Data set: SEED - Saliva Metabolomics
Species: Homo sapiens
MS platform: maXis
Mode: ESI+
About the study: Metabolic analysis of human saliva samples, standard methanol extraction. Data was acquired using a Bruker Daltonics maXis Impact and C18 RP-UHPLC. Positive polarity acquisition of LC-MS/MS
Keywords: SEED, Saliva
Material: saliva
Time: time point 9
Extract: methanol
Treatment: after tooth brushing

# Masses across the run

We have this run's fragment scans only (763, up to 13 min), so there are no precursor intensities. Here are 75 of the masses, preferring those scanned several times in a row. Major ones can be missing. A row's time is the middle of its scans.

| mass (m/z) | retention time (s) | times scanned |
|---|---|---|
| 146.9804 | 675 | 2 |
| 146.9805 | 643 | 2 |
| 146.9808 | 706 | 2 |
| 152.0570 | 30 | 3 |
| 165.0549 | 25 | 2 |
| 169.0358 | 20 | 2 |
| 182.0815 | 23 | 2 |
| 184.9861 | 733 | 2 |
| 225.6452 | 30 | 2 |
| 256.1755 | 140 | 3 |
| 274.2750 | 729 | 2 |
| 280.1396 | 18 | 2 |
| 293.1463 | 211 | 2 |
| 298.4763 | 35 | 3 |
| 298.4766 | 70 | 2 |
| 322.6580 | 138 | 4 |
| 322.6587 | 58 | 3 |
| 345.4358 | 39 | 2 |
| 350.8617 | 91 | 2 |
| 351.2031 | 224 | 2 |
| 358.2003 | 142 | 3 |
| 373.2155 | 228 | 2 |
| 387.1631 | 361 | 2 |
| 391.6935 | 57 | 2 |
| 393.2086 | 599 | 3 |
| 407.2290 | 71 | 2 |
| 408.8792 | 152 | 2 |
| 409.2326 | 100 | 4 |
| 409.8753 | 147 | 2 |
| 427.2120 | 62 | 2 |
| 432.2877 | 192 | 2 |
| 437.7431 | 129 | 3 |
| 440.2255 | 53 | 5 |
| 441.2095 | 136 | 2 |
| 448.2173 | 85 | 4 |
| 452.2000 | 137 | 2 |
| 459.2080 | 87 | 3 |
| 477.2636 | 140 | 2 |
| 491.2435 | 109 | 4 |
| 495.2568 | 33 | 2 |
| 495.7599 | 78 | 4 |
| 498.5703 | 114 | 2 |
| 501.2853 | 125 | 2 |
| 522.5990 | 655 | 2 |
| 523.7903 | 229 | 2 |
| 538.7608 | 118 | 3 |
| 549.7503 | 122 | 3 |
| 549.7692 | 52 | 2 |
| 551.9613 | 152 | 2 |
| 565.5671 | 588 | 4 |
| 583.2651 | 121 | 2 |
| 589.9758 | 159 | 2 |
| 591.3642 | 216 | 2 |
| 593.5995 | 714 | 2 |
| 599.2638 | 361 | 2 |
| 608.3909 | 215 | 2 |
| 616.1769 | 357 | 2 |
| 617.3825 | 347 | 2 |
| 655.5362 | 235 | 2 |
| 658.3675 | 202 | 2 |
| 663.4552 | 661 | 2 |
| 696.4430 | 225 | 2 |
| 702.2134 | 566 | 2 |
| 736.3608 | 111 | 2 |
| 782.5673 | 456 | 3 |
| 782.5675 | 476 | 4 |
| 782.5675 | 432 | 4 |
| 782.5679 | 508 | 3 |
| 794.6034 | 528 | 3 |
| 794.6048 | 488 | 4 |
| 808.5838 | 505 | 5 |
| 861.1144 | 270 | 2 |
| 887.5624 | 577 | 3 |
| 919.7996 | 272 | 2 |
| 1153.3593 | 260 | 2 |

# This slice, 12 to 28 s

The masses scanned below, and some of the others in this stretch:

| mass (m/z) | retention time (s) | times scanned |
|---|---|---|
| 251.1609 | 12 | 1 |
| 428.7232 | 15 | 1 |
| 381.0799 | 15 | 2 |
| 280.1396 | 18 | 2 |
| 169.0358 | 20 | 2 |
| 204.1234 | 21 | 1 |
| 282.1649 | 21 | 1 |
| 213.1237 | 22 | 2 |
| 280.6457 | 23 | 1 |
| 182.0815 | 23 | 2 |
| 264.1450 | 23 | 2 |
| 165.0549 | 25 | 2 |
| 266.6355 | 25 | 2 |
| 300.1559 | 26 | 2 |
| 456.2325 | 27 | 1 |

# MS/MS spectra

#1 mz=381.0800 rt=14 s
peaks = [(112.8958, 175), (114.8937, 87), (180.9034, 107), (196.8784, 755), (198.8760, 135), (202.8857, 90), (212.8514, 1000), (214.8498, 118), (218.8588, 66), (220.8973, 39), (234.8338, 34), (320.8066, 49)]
Reads as inorganic or metal-containing ion.

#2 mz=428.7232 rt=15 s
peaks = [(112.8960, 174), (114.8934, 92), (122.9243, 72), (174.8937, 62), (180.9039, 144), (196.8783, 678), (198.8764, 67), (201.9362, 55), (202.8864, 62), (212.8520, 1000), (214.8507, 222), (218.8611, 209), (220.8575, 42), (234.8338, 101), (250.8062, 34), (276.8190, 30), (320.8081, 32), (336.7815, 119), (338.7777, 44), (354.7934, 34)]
Reads as inorganic or metal-containing ion.

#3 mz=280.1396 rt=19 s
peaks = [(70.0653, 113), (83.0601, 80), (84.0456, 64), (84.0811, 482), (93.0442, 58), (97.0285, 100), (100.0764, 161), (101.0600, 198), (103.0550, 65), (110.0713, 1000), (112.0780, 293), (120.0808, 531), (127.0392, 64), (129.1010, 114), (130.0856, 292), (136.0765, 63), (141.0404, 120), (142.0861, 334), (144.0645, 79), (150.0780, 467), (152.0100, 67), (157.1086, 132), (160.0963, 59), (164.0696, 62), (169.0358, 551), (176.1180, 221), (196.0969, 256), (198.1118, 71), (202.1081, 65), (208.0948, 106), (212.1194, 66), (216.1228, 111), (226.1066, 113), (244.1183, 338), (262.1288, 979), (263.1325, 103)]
Mass differences fit H2O to 262.1288, 2 H2O to 244.1183, CH2O2 + H2O to 216.1228, C6H12O6 to 100.0764. Assigned product ions: 262.1288 C11H20NO6+, 244.1183 C11H18NO5+, 120.0808 C8H10N+, 84.0811 C5H10N+. Ion C11H22NO7+, likely [M+H]+ of C11H21NO7; structure open.
Possible structures for C11H21NO7 [M+H]+ (probability):
  O=C(O)CCCCNCC(=O)C(O)C(O)C(O)CO (10%)
  N-(1-deoxy-fructopyranos-1-yl)-valine betaine, CC(C)C(NCC1(O)OCC(O)C(O)C1O)C(=O)O (4%)
  O=C(O)CCCCNCC1(O)OC(CO)C(O)C1O (in silico) (4%)
  O=CC(NCCCCC(=O)O)C(O)C(O)C(O)CO (3%)
  not listed (79%)

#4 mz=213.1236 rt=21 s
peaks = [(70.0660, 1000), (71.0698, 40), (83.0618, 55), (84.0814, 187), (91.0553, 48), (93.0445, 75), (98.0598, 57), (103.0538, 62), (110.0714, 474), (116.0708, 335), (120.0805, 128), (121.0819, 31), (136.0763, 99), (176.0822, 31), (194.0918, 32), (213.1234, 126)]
Mass differences fit C5H7NO3 to 84.0814. Peaks explained: 120.0805 C8H10N+, 116.0708 C5H10NO2+, 84.0814 C5H10N+, 70.0660 C4H8N+. [M+H]+ of C10H16N2O3; a weak lead is Pro-Pro, O=C(O)C1CCCN1C(=O)C1CCCN1 or something close to it. Likely class: Carboxylic acids and derivatives.

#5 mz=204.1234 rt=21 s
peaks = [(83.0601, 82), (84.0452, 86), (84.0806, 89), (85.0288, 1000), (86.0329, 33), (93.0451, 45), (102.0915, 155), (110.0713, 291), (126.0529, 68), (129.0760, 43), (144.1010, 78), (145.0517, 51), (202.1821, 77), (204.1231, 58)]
Composition C9H18NO4+; not identified further. This scan alone may not settle the call.

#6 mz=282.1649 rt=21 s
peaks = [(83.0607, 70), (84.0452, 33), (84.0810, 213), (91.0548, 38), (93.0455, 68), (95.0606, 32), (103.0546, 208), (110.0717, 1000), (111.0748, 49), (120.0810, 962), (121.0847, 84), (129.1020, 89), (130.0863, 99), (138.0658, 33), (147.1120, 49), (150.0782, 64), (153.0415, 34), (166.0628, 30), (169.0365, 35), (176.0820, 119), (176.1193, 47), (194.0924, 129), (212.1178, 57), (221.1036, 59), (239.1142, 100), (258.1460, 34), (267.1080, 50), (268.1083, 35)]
Fragments with one fitting formula: 120.0810 C8H10N+, 103.0546 C8H7+, 93.0455 C5H5N2+, 84.0810 C5H10N+, 83.0607 C4H7N2+. Possible markers: 120.0810 (phenylalanine immonium), 84.0810 (lysine or pipecolate immonium). No confident formula. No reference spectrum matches.

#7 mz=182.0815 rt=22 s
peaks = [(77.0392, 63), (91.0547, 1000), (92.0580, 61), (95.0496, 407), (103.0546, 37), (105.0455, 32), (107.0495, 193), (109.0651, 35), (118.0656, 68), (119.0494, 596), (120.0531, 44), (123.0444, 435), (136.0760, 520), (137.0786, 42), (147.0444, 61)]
Level 2: Tyrosine | C9H11NO3 | [M+H]+ | NC(Cc1ccc(O)cc1)C(=O)O. (Organic acids and derivatives / Carboxylic acids and derivatives)

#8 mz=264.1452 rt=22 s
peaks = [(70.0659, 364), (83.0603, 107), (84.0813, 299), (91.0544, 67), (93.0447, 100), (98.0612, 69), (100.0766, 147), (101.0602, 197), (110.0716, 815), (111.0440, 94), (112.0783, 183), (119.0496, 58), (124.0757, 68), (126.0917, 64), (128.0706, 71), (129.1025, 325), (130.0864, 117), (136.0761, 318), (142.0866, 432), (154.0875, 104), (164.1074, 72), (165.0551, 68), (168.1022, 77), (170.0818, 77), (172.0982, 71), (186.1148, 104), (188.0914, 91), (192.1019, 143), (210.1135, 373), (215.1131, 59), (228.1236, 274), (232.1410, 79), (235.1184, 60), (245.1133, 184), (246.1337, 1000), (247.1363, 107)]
Mass differences fit H2O to 246.1337, 2 H2O to 228.1236, 3 H2O to 210.1135, C6H12O6 to 84.0813. Peaks explained: 246.1337 C11H20NO5+, 142.0866 C7H12NO2+. Best ion formula, uncertain: C11H22NO6+.

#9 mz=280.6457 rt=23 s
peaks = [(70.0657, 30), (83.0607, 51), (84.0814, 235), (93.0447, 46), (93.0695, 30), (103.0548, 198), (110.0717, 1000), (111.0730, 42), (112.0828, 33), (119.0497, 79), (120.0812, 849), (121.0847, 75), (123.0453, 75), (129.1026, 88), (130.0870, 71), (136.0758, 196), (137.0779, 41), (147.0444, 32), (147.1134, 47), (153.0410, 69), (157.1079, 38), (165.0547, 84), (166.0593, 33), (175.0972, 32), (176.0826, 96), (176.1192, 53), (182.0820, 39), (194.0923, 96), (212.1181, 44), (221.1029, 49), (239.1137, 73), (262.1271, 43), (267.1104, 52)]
No confident formula. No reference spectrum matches.

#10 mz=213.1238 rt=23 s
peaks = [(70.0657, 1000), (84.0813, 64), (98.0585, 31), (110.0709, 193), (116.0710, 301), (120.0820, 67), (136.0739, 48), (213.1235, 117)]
Composition C10H17N2O3+; not identified further. Likely class: Carboxylic acids and derivatives. May be an in-source fragment.

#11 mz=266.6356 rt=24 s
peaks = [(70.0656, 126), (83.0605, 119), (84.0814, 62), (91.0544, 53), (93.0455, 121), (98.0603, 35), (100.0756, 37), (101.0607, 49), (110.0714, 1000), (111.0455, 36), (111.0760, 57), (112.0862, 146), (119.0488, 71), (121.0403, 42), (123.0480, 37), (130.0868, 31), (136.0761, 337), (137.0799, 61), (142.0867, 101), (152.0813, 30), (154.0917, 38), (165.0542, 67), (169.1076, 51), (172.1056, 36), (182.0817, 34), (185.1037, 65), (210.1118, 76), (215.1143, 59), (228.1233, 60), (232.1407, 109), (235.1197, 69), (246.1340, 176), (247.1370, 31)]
No confident formula. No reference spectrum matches.

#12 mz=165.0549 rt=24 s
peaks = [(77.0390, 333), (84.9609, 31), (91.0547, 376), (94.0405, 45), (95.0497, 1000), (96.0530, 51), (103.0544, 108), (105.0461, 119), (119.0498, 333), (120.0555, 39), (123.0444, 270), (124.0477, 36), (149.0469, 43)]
Assigned product ions: 95.0497 C6H7O+, 91.0547 C7H7+, 77.0390 C6H5+. Composition C9H9O3+; not identified further.

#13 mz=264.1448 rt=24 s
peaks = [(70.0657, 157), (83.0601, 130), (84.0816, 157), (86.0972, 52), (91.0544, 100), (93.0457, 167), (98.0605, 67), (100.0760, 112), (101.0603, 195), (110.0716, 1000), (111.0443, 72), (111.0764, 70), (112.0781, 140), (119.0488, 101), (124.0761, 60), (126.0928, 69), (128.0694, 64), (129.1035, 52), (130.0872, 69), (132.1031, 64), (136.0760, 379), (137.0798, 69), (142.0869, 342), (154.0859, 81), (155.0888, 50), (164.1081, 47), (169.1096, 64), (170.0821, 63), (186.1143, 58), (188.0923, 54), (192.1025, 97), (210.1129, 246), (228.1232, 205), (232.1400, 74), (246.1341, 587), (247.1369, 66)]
Mass differences fit H2O to 246.1341, 2 H2O to 228.1232, 3 H2O to 210.1129, C6H12O6 to 84.0816. Best ion formula, uncertain: C11H22NO6+.

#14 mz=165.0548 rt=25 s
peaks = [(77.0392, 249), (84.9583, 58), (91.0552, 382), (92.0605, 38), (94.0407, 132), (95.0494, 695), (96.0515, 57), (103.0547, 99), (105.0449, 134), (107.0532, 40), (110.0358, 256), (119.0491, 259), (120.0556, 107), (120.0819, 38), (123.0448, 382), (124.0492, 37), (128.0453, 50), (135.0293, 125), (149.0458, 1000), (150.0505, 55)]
Mass differences fit C2H2O to 123.0448, CH2O2 to 119.0491, C2H2O3 to 91.0552. Best ion formula, uncertain: C9H9O3+.

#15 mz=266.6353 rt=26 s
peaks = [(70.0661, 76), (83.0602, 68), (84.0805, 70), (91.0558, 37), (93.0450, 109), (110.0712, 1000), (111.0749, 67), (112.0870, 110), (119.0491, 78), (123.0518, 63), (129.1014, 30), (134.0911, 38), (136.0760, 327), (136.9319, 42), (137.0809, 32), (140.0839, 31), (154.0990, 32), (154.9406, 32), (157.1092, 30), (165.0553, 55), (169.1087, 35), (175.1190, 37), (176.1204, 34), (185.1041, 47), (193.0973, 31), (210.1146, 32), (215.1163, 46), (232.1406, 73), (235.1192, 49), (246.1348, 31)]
No confident formula. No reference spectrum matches.

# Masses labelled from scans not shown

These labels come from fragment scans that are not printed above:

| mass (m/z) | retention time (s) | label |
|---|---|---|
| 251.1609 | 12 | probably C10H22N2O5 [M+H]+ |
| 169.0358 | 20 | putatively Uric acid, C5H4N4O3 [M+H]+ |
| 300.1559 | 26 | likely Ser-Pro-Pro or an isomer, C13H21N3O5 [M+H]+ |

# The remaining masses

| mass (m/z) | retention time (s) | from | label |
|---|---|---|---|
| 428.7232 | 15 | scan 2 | probably an inorganic or metal-containing ion |
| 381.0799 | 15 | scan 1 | probably an inorganic or metal-containing ion |
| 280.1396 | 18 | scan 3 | probably C11H21NO7 [M+H]+ |
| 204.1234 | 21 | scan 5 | probably C9H18NO4+ |
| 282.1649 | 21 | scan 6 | no label |
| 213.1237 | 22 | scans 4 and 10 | tentatively Pro-Pro or an isomer, C10H16N2O3 [M+H]+ |
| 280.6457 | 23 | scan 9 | no label |
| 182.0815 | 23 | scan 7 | putatively Tyrosine, C9H11NO3 [M+H]+ |
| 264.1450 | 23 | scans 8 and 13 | tentatively C11H22NO6+ |
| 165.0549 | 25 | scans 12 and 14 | C9H9O3+ |
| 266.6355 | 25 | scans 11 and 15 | no label |
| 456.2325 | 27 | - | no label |